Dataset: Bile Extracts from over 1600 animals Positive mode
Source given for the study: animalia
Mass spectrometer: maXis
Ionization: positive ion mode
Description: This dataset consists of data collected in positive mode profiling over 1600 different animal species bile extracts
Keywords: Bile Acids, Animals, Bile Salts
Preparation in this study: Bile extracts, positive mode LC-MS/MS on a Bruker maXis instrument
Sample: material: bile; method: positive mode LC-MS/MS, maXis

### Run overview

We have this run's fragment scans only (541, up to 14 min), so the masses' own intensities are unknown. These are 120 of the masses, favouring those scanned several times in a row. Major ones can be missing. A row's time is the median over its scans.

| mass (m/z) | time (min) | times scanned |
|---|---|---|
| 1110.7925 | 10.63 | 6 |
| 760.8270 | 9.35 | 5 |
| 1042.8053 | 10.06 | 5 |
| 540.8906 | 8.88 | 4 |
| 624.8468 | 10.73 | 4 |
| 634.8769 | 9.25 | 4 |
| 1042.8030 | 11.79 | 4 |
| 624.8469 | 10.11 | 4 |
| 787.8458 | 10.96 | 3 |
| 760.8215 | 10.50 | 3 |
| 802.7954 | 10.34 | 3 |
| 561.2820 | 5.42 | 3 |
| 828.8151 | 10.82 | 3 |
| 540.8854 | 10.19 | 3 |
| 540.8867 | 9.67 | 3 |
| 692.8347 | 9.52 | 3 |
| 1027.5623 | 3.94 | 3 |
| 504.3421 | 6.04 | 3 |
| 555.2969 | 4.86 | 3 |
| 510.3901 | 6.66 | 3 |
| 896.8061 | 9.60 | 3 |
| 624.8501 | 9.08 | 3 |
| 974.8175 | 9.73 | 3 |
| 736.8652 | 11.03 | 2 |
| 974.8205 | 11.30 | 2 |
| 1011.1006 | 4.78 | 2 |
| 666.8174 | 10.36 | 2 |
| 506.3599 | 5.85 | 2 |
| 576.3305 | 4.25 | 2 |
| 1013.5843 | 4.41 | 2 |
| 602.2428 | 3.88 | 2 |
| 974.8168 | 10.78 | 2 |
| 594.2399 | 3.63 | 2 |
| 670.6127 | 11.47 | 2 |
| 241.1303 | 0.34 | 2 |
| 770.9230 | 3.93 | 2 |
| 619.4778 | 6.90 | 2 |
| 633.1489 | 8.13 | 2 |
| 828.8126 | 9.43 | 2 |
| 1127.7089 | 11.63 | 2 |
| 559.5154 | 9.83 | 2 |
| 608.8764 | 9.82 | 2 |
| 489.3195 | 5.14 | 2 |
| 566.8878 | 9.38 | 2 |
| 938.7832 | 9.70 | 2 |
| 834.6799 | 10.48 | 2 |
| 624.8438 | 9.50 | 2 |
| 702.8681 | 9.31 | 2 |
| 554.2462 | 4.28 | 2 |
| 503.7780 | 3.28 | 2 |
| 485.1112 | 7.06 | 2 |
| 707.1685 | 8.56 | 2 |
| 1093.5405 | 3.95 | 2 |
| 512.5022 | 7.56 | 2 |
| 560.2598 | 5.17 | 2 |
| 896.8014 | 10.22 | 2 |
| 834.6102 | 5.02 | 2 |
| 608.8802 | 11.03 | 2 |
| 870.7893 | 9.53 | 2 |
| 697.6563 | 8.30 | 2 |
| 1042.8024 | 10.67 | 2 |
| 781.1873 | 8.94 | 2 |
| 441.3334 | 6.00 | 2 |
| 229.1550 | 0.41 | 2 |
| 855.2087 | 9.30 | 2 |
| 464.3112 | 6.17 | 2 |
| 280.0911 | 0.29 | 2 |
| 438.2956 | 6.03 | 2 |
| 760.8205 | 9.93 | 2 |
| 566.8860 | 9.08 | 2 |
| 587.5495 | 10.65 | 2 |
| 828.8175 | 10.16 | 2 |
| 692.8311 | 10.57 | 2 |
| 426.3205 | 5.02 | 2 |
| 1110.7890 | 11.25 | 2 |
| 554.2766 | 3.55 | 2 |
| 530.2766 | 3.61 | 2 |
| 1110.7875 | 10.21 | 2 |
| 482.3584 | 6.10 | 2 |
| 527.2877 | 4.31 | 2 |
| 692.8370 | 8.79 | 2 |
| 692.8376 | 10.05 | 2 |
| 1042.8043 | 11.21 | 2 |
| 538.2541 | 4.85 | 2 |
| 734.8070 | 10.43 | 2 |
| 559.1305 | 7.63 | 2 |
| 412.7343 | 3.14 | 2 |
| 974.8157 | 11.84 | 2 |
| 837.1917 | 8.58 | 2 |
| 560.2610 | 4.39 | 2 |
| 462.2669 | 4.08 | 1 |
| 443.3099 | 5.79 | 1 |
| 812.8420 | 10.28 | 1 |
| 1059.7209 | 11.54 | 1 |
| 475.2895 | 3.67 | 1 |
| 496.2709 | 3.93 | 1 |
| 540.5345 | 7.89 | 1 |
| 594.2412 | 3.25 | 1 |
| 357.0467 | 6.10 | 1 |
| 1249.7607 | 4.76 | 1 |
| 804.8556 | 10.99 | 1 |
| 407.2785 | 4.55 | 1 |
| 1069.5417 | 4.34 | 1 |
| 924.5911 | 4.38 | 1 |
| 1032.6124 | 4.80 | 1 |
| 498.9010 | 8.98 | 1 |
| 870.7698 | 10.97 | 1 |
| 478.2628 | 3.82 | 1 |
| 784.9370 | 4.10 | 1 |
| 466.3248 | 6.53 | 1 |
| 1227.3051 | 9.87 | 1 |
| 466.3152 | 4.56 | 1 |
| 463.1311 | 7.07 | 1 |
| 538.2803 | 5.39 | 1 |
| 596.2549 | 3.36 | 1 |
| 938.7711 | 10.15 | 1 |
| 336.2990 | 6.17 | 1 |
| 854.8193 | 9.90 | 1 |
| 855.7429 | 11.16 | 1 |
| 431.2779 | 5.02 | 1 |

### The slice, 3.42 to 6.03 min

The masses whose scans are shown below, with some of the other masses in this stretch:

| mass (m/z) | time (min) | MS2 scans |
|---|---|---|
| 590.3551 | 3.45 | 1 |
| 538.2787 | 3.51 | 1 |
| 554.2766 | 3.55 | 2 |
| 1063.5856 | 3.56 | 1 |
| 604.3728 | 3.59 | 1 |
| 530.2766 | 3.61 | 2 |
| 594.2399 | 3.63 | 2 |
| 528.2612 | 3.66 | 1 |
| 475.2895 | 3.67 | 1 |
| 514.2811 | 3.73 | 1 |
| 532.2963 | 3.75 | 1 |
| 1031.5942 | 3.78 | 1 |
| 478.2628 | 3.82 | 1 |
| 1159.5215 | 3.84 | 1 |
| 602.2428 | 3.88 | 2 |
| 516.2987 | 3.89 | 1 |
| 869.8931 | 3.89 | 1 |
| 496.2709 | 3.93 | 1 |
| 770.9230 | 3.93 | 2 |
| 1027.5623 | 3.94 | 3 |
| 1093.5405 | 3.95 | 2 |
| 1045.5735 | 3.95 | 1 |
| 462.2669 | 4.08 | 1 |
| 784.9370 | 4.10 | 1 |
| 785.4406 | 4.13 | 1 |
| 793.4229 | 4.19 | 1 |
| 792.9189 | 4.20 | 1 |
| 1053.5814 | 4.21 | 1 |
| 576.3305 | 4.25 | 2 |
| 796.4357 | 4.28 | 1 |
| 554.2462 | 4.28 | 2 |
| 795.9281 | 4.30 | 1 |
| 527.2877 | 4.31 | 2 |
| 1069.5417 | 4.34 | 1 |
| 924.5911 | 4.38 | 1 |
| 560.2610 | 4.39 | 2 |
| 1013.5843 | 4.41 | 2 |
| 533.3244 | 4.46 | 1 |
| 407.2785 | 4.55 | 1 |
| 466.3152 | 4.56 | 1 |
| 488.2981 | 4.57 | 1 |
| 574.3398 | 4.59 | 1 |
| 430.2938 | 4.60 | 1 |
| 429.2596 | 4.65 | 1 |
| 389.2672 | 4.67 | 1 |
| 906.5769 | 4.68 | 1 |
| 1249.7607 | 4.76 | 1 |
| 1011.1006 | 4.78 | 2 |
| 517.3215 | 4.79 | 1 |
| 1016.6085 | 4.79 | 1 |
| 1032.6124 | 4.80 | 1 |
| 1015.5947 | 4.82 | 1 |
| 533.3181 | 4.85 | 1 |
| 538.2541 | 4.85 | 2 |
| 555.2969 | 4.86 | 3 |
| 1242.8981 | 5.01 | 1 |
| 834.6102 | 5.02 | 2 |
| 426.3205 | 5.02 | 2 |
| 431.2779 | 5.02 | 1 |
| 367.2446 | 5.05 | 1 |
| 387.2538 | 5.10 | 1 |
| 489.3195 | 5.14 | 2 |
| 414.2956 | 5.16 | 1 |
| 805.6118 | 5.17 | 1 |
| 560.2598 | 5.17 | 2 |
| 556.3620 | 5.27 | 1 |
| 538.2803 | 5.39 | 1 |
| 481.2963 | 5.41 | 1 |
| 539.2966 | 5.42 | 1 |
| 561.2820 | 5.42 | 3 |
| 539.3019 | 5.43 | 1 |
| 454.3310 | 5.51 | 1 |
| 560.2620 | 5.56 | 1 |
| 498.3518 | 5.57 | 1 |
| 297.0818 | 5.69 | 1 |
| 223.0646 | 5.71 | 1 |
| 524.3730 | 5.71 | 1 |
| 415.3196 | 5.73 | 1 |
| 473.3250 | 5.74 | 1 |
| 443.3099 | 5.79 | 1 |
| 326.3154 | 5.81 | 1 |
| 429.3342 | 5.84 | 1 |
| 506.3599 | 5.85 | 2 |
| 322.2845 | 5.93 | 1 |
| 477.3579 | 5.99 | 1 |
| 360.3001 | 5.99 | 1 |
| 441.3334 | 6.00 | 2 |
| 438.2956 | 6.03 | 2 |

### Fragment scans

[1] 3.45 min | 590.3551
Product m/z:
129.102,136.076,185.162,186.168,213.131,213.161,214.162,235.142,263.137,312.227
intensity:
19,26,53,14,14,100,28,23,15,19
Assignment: Ion formula probably C30H48N5O7+.
Ranked candidates for C30H47N5O7 [M+H]+:
CC(C)CC(N)C(=O)NC(C(=O)NC(C(=O)NC(Cc1ccc(O)cc1)C(=O)N1CCCC1C(=O)O)C(C)C)C(C)C 0.40
not listed 0.60
Assigned peaks:
129.102: C6H13N2O+
136.076: C8H10NO+
213.161: C11H21N2O2+
312.227: C16H30N3O3+

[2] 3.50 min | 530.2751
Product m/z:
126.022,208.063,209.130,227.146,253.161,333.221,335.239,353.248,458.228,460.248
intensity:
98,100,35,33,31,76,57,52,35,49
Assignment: C26H44NO8S+; most likely C26H43NO8S as [M+H]+. No structure assigned.
Assigned peaks:
126.022: C2H8NO3S+
208.063: C7H14NO4S+
227.146: C13H23OS+
333.221: C24H29O+
353.248: C24H33O2+
460.248: C23H40O7S+•

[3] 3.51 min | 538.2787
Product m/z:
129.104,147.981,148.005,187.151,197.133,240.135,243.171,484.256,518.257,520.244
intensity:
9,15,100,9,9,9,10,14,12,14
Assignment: C26H45NNaO7S+; most likely C26H45NO7S as [M+Na]+. No structure assigned. Class: Steroids and steroid derivatives.
Ranked candidates for C26H45NO7S [M+Na]+:
taurohyocholic acid, CC(CCC(=O)NCCS(=O)(=O)O)C1CCC2C3C(O)C(O)C4CC(O)CCC4(C)C3CCC12C 0.10
Taurocholic acid, CC(CCC(=O)NCCS(=O)(=O)O)C1CCC2C3C(O)CC4CC(O)CCC4(C)C3CC(O)C12C 0.04
CC(CCC(=O)NCCS(=O)(=O)O)C1CCC2C3(O)CCC4CC(O)CCC4(C)C3CC(O)C12C 0.04
CC(CCC(=O)NCCS(=O)(=O)O)C1CCC2C3C(O)CC4CC(O)CCC4(C)C3C(O)CC12C 0.03
not listed 0.79
Assigned peaks:
148.005: C2H7NNaO3S+
187.151: C11H23S+
240.135: C14H19NNaO+

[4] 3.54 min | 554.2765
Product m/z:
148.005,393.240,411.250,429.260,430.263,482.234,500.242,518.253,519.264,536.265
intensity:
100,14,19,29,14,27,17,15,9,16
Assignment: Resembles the [M+Na]+ spectrum of Taurocholic acid (CC(CCC(=O)NCCS(=O)(=O)O)C1CCC2C3C(O)CC4CC(O)CCC4(C)C3CC(O)C12C, m/z 538.2809); the precursor differs by +O. So [M+Na]+ of C26H45NO8S. The link is tentative.
Assigned peaks:
148.005: C2H7NNaO3S+
429.260: C24H38NaO5+
536.265: C26H43NNaO7S+ (loss of H2O)

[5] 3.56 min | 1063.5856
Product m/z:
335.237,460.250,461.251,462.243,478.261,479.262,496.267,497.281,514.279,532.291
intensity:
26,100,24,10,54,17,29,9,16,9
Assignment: Composition C52H91N2O16S2+; not identified further. Class: Steroids and steroid derivatives.
Assigned peaks:
462.243: C32H32NO2+

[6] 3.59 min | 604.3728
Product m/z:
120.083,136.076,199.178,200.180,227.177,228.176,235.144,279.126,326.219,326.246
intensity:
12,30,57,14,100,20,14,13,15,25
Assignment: Ion formula probably C31H50N5O7+. A better scan would help confirm this.
Assigned peaks:
136.076: C8H10NO+
227.177: C12H23N2O2+
228.176: C16H22N+
235.144: C13H19N2O2+

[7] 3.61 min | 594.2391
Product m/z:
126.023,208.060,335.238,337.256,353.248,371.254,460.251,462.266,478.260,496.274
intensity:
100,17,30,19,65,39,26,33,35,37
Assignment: C26H44NO10S2+; most likely C26H43NO10S2 as [M+H]+. No structure assigned. Class: Steroids and steroid derivatives.
Ranked candidates for C26H43NO10S2 [M+H]+:
CC(CCC(=O)NCCS(=O)(=O)O)C1CCC2C3C(=O)CC4CC(OS(=O)(=O)O)CCC4(C)C3CC(O)C12C (in silico) 0.07
CC(CCC(=O)NCCS(=O)(=O)O)C1CCC2C3C(OS(=O)(=O)O)CC4CC(=O)CCC4(C)C3CC(O)C12C (in silico) 0.05
not listed 0.88
Assigned peaks:
126.023: C2H8NO3S+
208.060: C10H10NO4+
335.238: C24H31O+
353.248: C24H33O2+
460.251: C23H40O7S+•
496.274: C26H42NO6S+ (loss of H2O4S)

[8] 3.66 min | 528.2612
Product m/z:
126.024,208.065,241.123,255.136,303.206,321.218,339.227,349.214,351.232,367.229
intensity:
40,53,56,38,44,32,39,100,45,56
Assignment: C26H42NO8S+; most likely C26H41NO8S as [M+H]+. No structure assigned. Class: Steroids and steroid derivatives.
Ranked candidates:
CC(CCC(=O)NCCS(=O)(=O)O)C1CCC2C3C(O)CC4CC(O)CCC4(C)C3C(=O)C(=O)C12C as [M+H]+ (in silico) 0.09
CC(CCC(=O)OCCS(=O)(=O)O)C1CCC2C3C(=O)CC4CC(=O)CCC4(C)C3CC(=O)C12C as [M+NH4]+ 0.08
CC(CCC(=O)NCCS(=O)(=O)O)C1CCC2C3C(=O)CC4CC(O)(O)CCC4(C)C3CC(=O)C12C as [M+H]+ (in silico) 0.05
not listed 0.78
Assigned peaks:
208.065: C7H14NO4S+
241.123: C16H17O2+
351.232: C24H31O2+

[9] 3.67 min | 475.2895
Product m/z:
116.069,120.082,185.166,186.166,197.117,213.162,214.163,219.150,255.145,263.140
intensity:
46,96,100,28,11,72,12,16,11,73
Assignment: C25H39N4O5+; most likely C25H38N4O5 as [M+H]+. No structure assigned. Class: Polypeptides.
Ranked candidates for C25H38N4O5 [M+H]+:
CC(C)CC(N)C(=O)NC(C(=O)NC(Cc1ccccc1)C(=O)N1CCCC1C(=O)O)C(C)C (in silico) 0.06
CCC(C)C(N)C(=O)NC(C(=O)NC(Cc1ccccc1)C(=O)N1CCCC1C(=O)O)C(C)C (in silico) 0.04
not listed 0.90
Assigned peaks:
120.082: C8H10N+
185.166: C10H21N2O+
197.117: C11H17O3+
213.162: C11H21N2O2+
219.150: C13H19N2O+
255.145: C11H19N4O3+
263.140: C14H19N2O3+

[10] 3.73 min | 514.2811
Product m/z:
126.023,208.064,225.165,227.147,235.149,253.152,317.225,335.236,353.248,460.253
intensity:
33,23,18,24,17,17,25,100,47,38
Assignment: Tentatively 7-oxo-taurodeoxycholate, CC(CCC(=O)NCCS(=O)(=O)O)C1CCC2C3C(=O)CC4CC(O)CCC4(C)C3CC(O)C12C (C26H43NO7S, [M+H]+). Class: Steroids and steroid derivatives.
Ranked candidates for C26H43NO7S [M+H]+:
7-oxo-taurodeoxycholate, CC(CCC(=O)NCCS(=O)(=O)O)C1CCC2C3C(=O)CC4CC(O)CCC4(C)C3CC(O)C12C 0.67
not listed 0.33
Assigned peaks:
126.023: C2H8NO3S+
208.064: C7H14NO4S+
225.165: C17H21+
227.147: C13H23OS+
235.149: C18H19+
335.236: C24H31O+
353.248: C24H33O2+
460.253: C26H38NO4S+ (loss of 3 H2O)

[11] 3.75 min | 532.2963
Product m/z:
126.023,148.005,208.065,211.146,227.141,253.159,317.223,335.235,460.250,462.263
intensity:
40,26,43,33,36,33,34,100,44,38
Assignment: Ion formula probably C26H46NO8S+. A better scan would help confirm this.

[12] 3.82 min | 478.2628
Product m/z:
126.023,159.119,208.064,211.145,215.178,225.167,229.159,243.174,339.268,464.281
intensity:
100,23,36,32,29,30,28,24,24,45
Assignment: Composition C26H40NO5S+; not identified further. Class: Steroids and steroid derivatives.
Assigned peaks:
126.023: C2H8NO3S+
208.064: C7H14NO4S+
215.178: C16H23+
225.167: C14H25S+
229.159: C16H21O+
243.174: C17H23O+
339.268: C24H35O+

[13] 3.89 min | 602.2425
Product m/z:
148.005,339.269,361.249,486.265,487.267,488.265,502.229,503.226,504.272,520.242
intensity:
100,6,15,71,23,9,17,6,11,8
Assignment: [M+Na]+ of C26H45NO9S2: taurodeoxycholic acid 3-sulfate, CC(CCC(=O)NCCS(=O)(=O)O)C1CCC2C3CCC4CC(OS(=O)(=O)O)CCC4(C)C3CC(O)C12C, or an isomer much like it. Class: Steroids and steroid derivatives.
Ranked candidates for C26H45NO9S2 [M+Na]+:
taurodeoxycholic acid 3-sulfate, CC(CCC(=O)NCCS(=O)(=O)O)C1CCC2C3CCC4CC(OS(=O)(=O)O)CCC4(C)C3CC(O)C12C 0.35
Taurochenodeoxycholic acid 3-sulfate, CC(CCC(=O)NCCS(=O)(=O)O)C1CCC2C3C(O)CC4CC(OS(=O)(=O)O)CCC4(C)C3CCC12C 0.08
Taurochenodeoxycholic acid 7-sulfate, CC(CCC(=O)NCCS(=O)(=O)O)C1CCC2C3C(OS(=O)(=O)O)CC4CC(O)CCC4(C)C3CCC12C 0.05
not listed 0.52
Assigned peaks:
148.005: C2H7NNaO3S+

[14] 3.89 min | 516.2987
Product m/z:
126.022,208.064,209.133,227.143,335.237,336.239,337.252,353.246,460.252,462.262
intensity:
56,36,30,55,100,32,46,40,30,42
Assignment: Likely Taurocholic acid, CC(CCC(=O)NCCS(=O)(=O)O)C1CCC2C3C(O)CC4CC(O)CCC4(C)C3CC(O)C12C or a close isomer (C26H45NO7S, [M+H]+). Class: Steroids and steroid derivatives.
Ranked candidates for C26H45NO7S [M+H]+:
Taurocholic acid, CC(CCC(=O)NCCS(=O)(=O)O)C1CCC2C3C(O)CC4CC(O)CCC4(C)C3CC(O)C12C 0.06
CC(CCC(=O)NCCS(=O)(=O)O)C1CCC2C3(O)CCC4CC(O)CCC4(C)C3CC(O)C12C 0.06
CC(CCC(=O)O)C1CCC2C3C(O)CC4CC(O)CC(S(=O)(=O)CCN)C4(C)C3CC(O)C12C 0.06
not listed 0.82
Assigned peaks:
126.022: C2H8NO3S+
208.064: C7H14NO4S+
209.133: C16H17+
227.143: C16H19O+
335.237: C24H31O+
337.252: C24H33O+

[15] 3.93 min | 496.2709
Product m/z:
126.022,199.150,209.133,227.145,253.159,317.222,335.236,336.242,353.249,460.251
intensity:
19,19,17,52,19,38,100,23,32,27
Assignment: Composition C26H42NO6S+; not identified further. Class: Steroids and steroid derivatives.
Assigned peaks:
126.022: C2H8NO3S+
199.150: C15H19+
209.133: C16H17+
227.145: C16H19O+
253.159: C18H21O+
335.236: C24H31O+
353.249: C24H33O2+
460.251: C26H38NO4S+ (loss of 2 H2O)

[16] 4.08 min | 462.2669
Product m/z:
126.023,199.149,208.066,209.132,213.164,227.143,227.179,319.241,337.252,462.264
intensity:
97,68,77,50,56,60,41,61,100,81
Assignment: No confident match or formula.

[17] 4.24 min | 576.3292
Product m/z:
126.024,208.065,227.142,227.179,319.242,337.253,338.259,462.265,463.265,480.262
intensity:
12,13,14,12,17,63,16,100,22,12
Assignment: Ranked ion formulas (unconfirmed): C28H51NO9P+, score 0.20.

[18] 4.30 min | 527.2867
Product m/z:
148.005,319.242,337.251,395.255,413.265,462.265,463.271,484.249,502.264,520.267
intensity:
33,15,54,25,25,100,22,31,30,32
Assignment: Ion formula probably C27H43O10+. A better scan would help confirm this.

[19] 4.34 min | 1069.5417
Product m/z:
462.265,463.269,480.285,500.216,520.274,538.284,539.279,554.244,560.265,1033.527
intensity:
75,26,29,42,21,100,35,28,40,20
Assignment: Composition C52H90KN2O14S2+; not identified further. This ion alone may not settle the call.
Assigned peaks:
1033.527: C52H86KN2O12S2+ (loss of 2 H2O)

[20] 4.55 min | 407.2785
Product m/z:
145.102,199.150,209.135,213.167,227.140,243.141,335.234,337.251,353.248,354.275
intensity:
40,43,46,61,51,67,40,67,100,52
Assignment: Composition C24H39O5+; not identified further.

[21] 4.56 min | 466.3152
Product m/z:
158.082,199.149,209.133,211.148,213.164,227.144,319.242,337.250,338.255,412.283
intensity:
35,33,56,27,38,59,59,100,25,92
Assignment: [M+H]+, C26H43NO6, CC(CCC(=O)NCC(=O)O)C1CCC2C3C(O)CC4CC(O)CCC4(C)C3CC(O)C12C, glycocholic acid [level 2]. Belongs to Lipids and lipid-like molecules > Steroids and steroid derivatives.
Assigned peaks:
158.082: C7H12NO3+ from *C(C)CCC(=O)NCC(=O)O
199.149: C15H19+
209.133: C16H17+
211.148: C16H19+
213.164: C16H21+
227.144: C16H19O+
319.242: C24H31+

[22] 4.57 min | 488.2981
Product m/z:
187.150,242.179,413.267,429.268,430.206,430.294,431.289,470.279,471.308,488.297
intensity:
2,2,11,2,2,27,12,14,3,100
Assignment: Appears at about the same time as scan 21, and together they fit one molecule, C26H43NO6, as [M+H]+ there and [M+Na]+ here. So this ion is probably C26H43NNaO6+.
Assigned peaks:
187.150: C14H19+
413.267: C24H38NaO4+ (loss of C2H5NO2)
488.297: precursor

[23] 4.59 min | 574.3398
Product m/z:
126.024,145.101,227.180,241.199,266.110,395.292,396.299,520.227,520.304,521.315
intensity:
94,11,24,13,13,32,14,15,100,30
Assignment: C29H52NO8S+; most likely C29H51NO8S as [M+H]+. No structure assigned. Class: Steroids and steroid derivatives. A better scan would help confirm this.
Ranked candidates for C29H51NO8S [M+H]+:
CC(CCC(O)C(C)C(=O)NCCS(=O)(=O)O)C1CCC2C3C(O)CC4CC(O)CCC4(C)C3CC(O)C12C 0.07
CC(CCCC(CO)C(=O)NCCS(=O)(=O)O)C1CCC2C3C(O)CC4CC(O)CCC4(C)C3CC(O)C12C (in silico) 0.04
not listed 0.89
Assigned peaks:
145.101: C11H13+
227.180: C17H23+
241.199: C15H29S+
266.110: C21H14+•
396.299: C19H42NO7+
521.315: C26H49O8S+ (loss of C3H3N)

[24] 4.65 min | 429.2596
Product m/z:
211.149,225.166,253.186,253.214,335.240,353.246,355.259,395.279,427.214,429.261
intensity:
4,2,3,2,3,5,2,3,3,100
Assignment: Ion formula probably C24H38NaO5+.

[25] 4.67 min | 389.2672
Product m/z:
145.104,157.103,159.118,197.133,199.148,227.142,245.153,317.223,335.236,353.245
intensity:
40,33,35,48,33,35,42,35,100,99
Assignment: C24H37O4+; most likely C24H40O6 as [M+H-2H2O]+. No structure assigned.
Ranked candidates:
3beta,7alpha,12alpha-Trihydroxychol-5-en-24-oic Acid, CC(CCC(=O)O)C1CCC2C3C(O)C=C4CC(O)CCC4(C)C3CC(O)C12C as [M+H-H2O]+ 0.11
CC(CCC(=O)O)C1CCC2C3C(O)C(O)C4CC(O)CCC4(C)C3CC(O)C12C as [M+H-2H2O]+ 0.05
CC(CCC(=O)O)C1CCC2C3C(=O)C(O)C4CC(O)CCC4(C)C3CCC12C as [M+H-H2O]+ 0.04
not listed 0.80
Assigned peaks:
159.118: C12H15+
197.133: C15H17+
199.148: C15H19+
227.142: C16H19O+
245.153: C16H21O2+
335.236: C24H31O+ (loss of 3 H2O)

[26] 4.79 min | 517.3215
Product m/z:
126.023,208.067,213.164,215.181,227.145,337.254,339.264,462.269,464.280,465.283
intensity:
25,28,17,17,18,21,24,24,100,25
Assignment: C27H49O7S+; most likely C27H48O7S as [M+H]+. No structure assigned. Class: Steroids and steroid derivatives. A better scan would help confirm this.
Assigned peaks:
213.164: C16H21+
215.181: C16H23+
227.145: C16H19O+

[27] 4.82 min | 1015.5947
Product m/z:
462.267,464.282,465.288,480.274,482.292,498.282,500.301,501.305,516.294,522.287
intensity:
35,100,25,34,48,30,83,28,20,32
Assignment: Ion formula probably C54H88NaO16+. This ion alone may not settle the call.
Assigned peaks:
480.274: C26H40O8+•
500.301: C26H44O9+•

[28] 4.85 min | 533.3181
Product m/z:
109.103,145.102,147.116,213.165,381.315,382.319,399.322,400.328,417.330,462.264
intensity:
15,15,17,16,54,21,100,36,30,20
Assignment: Fragments with one fitting formula: 145.102 C11H13+.

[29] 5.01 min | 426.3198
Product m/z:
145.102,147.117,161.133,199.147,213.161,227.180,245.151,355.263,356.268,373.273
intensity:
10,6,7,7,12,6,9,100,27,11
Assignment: [M+NH4]+ of C24H40O5: cholic acid, CC(CCC(=O)O)C1CCC2C3C(O)CC4CC(O)CCC4(C)C3CC(O)C12C, or an isomer much like it. Class: Steroids and steroid derivatives.
Ranked candidates for C24H40O5 [M+NH4]+:
cholic acid, CC(CCC(=O)O)C1CCC2C3C(O)CC4CC(O)CCC4(C)C3CC(O)C12C 0.44
Muricholic acid, CC(CCC(=O)O)C1CCC2C3C(O)C(O)C4CC(O)CCC4(C)C3CCC12C 0.10
CC(CCC(=O)O)C1C(O)CC2C3C(O)CC4CCCCC4(C)C3CC(O)C21C 0.07
CC(CCC(=O)O)C1CC(O)C2C3CCC4CC(O)CCC4(C)C3C(O)CC12C 0.05
1,3,12-Trihydroxycholan-24-oic acid, CC(CCC(=O)O)C1CCC2C3CCC4CC(O)CC(O)C4(C)C3CC(O)C12C 0.04
not listed 0.30
Assigned peaks:
145.102: C11H13+
147.117: C11H15+
161.133: C12H17+
199.147: C15H19+
227.180: C17H23+
355.263: C24H35O2+
373.273: C24H37O3+ (loss of 2 H2O + NH3)

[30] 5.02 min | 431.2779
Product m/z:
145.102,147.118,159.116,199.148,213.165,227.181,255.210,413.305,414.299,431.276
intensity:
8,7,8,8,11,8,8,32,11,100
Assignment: Elutes with scan 29, and the two masses fit one molecule, C24H40O5, as [M+NH4]+ there and [M+Na]+ here. The ion is then C24H40NaO5+.
Assigned peaks:
145.102: C11H13+
159.116: C12H15+
199.148: C15H19+
213.165: C16H21+
227.181: C17H23+
431.276: precursor

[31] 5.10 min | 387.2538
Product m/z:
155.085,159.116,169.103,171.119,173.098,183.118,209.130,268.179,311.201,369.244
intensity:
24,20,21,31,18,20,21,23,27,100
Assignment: Ion formula probably C24H35O4+.
Assigned peaks:
155.085: C12H11+
159.116: C12H15+
183.118: C14H15+
311.201: C21H27O2+ (loss of C3H8O2)
369.244: C24H33O3+ (loss of H2O)

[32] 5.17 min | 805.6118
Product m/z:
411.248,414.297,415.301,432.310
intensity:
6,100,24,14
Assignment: Ion formula probably C48H82N2NaO6+.
Assigned peaks:
414.297: C24H41NNaO3+

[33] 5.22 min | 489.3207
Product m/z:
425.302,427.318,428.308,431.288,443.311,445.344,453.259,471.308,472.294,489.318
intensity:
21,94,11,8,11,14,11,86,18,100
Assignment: C27H46NaO6+; most likely C27H46O6 as [M+Na]+. No structure assigned. A better scan would help confirm this.
Assigned peaks:
425.302: C26H42NaO3+ (loss of CH2O2 + H2O)
427.318: C26H44NaO3+ (loss of CH2O3)
471.308: C27H44NaO5+ (loss of H2O)
489.318: precursor

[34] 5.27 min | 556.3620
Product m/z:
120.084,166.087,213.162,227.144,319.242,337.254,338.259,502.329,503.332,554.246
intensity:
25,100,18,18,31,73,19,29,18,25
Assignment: Likely Phe-CA, CC(CCC(=O)NC(Cc1ccccc1)C(=O)O)C1CCC2C3C(O)CC4CC(O)CCC4(C)C3CC(O)C12C or a close isomer (C33H49NO6, [M+H]+).
Ranked candidates for C33H49NO6 [M+H]+:
Phe-CA, CC(CCC(=O)NC(Cc1ccccc1)C(=O)O)C1CCC2C3C(O)CC4CC(O)CCC4(C)C3CC(O)C12C 0.47
COC(=O)C(NC(=O)CCC(C)C1CCC2C3C(O)CC4CC(O)CCC4(C)C3CC(O)C12C)c1ccccc1 0.08
CC(CCC(=O)NCC(=O)OCc1ccccc1)C1CCC2C3C(O)CC4CC(O)CCC4(C)C3CC(O)C12C 0.05
CCOC(=O)c1cccc(NC(=O)CCC(C)C2CCC3C4C(O)CC5CC(O)CCC5(C)C4CC(O)C23C)c1 0.05
CCOC(=O)c1ccc(NC(=O)CCC(C)C2CCC3C4C(O)CC5CC(O)CCC5(C)C4CC(O)C23C)cc1 0.03
not listed 0.32
Assigned peaks:
166.087: C9H12NO2+
227.144: C16H19O+
319.242: C24H31+
337.254: C24H33O+
502.329: C30H46O6+•

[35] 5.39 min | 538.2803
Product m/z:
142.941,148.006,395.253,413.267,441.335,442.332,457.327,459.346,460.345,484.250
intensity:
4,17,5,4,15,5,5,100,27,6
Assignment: C26H45NNaO7S+; most likely C26H45NO7S as [M+Na]+. No structure assigned. Much of the strong signal is not assigned to this ion.

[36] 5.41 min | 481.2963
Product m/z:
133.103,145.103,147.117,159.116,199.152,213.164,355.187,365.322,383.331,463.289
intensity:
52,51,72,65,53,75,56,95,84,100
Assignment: C27H45O5S+; most likely C27H48O7S as [M+H-2H2O]+. No structure assigned. Class: Steroids and steroid derivatives. A better scan would help confirm this.
Assigned peaks:
147.117: C11H15+
199.152: C12H23S+
213.164: C16H21+
365.322: C24H45S+
383.331: C27H43O+ (loss of H2O4S)
463.289: C27H43O4S+ (loss of H2O)

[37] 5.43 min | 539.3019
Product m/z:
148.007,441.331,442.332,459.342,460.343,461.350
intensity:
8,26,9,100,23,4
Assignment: Ion formula probably C27H48NaO7S+. A better scan would help confirm this.

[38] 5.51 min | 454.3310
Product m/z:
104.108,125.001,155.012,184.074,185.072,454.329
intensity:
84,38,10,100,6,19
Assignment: Likely the lipid LPC O-14:0 (C22H48NO6P, [M+H]+).
Assigned peaks:
104.108: C5H14NO+
155.012: C3H8O5P+
184.074: C5H15NO4P+
454.329: precursor

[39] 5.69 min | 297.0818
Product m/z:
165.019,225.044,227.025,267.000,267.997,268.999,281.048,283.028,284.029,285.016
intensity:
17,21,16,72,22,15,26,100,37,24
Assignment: Reads as siloxane background ion. A better scan would help confirm this.

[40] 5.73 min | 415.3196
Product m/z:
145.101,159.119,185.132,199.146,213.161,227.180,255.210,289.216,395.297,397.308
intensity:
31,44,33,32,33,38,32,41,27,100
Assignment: Composition C27H43O3+; not identified further. A better scan would help confirm this.

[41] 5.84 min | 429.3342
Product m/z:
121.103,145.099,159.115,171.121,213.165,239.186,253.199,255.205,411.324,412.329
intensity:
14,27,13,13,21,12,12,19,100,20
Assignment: Ion formula probably C28H45O3+. A better scan would help confirm this. Much of the strong signal is not assigned to this ion.

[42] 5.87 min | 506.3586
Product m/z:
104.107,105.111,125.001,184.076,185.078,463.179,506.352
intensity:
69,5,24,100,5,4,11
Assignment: Likely the lipid LPC O-18:2 (C26H52NO6P, [M+H]+).
Assigned peaks:
104.107: C5H14NO+
125.001: C2H6O4P+
184.076: C12H10NO+

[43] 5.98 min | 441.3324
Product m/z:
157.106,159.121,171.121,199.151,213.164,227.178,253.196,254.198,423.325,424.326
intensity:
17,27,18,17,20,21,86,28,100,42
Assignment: Ion formula probably C29H45O3+. A better scan would help confirm this.

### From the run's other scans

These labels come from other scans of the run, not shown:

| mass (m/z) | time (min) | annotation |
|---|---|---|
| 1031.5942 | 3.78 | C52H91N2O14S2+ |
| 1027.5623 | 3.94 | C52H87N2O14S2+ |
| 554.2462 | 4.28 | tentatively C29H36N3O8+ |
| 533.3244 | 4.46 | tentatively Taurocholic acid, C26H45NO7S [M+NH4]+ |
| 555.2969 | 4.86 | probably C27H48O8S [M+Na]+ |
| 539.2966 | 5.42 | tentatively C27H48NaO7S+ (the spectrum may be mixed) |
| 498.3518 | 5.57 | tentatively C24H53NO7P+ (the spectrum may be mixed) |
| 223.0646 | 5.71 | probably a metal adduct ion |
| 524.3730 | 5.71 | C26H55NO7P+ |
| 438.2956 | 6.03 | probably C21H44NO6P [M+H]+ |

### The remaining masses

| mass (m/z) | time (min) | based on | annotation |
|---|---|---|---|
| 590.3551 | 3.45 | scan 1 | tentatively C30H48N5O7+ |
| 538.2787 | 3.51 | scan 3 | probably C26H45NO7S [M+Na]+ |
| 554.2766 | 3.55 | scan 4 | probably C26H45NO8S [M+Na]+ |
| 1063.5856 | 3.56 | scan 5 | C52H91N2O16S2+ |
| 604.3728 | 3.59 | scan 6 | tentatively C31H50N5O7+ |
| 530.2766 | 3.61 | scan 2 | probably C26H43NO8S [M+H]+ |
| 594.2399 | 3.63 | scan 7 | probably C26H43NO10S2 [M+H]+ |
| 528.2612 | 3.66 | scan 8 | probably C26H41NO8S [M+H]+ |
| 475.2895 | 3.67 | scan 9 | probably C25H38N4O5 [M+H]+ |
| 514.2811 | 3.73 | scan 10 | tentatively 7-oxo-taurodeoxycholate, C26H43NO7S [M+H]+ |
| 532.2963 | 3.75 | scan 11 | tentatively C26H46NO8S+ |
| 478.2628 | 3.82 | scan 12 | C26H40NO5S+ |
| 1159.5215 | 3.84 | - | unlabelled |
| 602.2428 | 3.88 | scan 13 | taurodeoxycholic acid 3-sulfate or an isomer, C26H45NO9S2 [M+Na]+ |
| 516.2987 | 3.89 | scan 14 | likely Taurocholic acid or an isomer, C26H45NO7S [M+H]+ |
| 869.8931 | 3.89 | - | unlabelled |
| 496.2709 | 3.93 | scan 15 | C26H42NO6S+ |
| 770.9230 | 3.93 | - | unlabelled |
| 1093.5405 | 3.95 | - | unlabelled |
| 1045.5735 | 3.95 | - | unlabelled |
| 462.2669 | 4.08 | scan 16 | unlabelled |
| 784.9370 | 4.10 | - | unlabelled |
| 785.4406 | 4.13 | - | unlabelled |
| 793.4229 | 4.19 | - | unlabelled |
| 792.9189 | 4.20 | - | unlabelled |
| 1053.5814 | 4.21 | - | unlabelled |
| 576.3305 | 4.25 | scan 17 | unlabelled |
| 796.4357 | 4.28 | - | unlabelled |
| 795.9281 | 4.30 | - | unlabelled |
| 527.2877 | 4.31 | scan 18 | tentatively C27H43O10+ |
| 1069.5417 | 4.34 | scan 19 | probably C52H90KN2O14S2+ |
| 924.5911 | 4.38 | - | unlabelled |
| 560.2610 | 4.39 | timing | probably [M+2Na-H]+ of the molecule that gives 533.3244 (tentatively Taurocholic acid) |
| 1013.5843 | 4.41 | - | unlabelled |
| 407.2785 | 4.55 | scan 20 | probably C24H39O5+ |
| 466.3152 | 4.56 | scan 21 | putatively glycocholic acid, C26H43NO6 [M+H]+ |
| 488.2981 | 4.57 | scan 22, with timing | probably [M+Na]+ of the molecule that gives 466.3152 (putatively glycocholic acid) |
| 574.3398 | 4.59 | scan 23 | probably C29H51NO8S [M+H]+ |
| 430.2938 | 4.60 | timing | probably [M+H-2H2O]+ of the molecule that gives 466.3152 (putatively glycocholic acid) |
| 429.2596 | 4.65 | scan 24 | tentatively C24H38NaO5+ |
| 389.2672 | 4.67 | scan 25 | probably C24H40O6 [M+H-2H2O]+ |
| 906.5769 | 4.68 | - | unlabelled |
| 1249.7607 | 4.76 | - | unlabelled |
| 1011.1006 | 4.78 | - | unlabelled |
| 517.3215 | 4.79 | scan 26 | probably C27H48O7S [M+H]+ |
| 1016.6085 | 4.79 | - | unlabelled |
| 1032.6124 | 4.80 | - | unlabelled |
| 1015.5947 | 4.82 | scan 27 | tentatively C54H88NaO16+ |
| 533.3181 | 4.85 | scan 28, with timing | probably [M+H]+ of the molecule that gives 555.2969 (C27H48O8S) |
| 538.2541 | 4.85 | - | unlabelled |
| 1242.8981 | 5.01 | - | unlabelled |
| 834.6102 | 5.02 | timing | probably [2M+NH4]+ of the molecule that gives 426.3205 (cholic acid or an isomer) |
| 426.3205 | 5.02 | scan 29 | cholic acid or an isomer, C24H40O5 [M+NH4]+ |
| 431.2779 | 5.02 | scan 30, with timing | probably [M+Na]+ of the molecule that gives 426.3205 (cholic acid or an isomer) |
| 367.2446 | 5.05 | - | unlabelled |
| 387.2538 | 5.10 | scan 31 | tentatively C24H35O4+ |
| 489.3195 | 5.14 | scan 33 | probably C27H46O6 [M+Na]+ |
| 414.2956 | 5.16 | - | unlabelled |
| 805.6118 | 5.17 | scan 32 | tentatively C48H82N2NaO6+ |
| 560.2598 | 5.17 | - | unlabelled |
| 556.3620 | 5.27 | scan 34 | likely Phe-CA or an isomer, C33H49NO6 [M+H]+ |
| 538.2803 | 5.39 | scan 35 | probably C26H45NO7S [M+Na]+ (the spectrum may be mixed) |
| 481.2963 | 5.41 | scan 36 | probably C27H48O7S [M+H-2H2O]+ |
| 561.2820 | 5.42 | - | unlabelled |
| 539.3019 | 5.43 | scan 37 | tentatively C27H48NaO7S+ |
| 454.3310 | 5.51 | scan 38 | likely LPC O-14:0, C22H48NO6P [M+H]+ |
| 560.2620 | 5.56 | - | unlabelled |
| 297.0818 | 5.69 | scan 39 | probably a siloxane background ion |
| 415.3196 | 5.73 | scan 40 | probably C27H43O3+ |
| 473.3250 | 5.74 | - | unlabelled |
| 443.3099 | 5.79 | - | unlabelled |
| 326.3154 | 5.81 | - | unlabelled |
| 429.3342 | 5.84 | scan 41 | tentatively C28H45O3+ (the spectrum may be mixed) |
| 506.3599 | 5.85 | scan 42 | likely LPC O-18:2, C26H52NO6P [M+H]+ |
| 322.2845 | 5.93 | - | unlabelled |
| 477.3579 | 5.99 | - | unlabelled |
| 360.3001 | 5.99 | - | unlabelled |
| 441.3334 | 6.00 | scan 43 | tentatively C29H45O3+ |

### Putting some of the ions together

- At 4.46 min, 2 masses probably come from one molecule, tentatively Taurocholic acid (C26H45NO7S): 533.3244 [M+NH4]+ and 560.2610 [M+2Na-H]+.
- At 4.56 min, 3 masses probably come from one molecule, putatively glycocholic acid (C26H43NO6): 466.3152 [M+H]+, 488.2981 [M+Na]+ and 430.2938 [M+H-2H2O]+.
- At 4.86 min, 2 masses probably come from one molecule, C27H48O8S: 555.2969 [M+Na]+ and 533.3181 [M+H]+.
- At 5.02 min, 3 masses probably come from one molecule, cholic acid or an isomer (C24H40O5): 426.3205 [M+NH4]+, 431.2779 [M+Na]+ and 834.6102 [2M+NH4]+.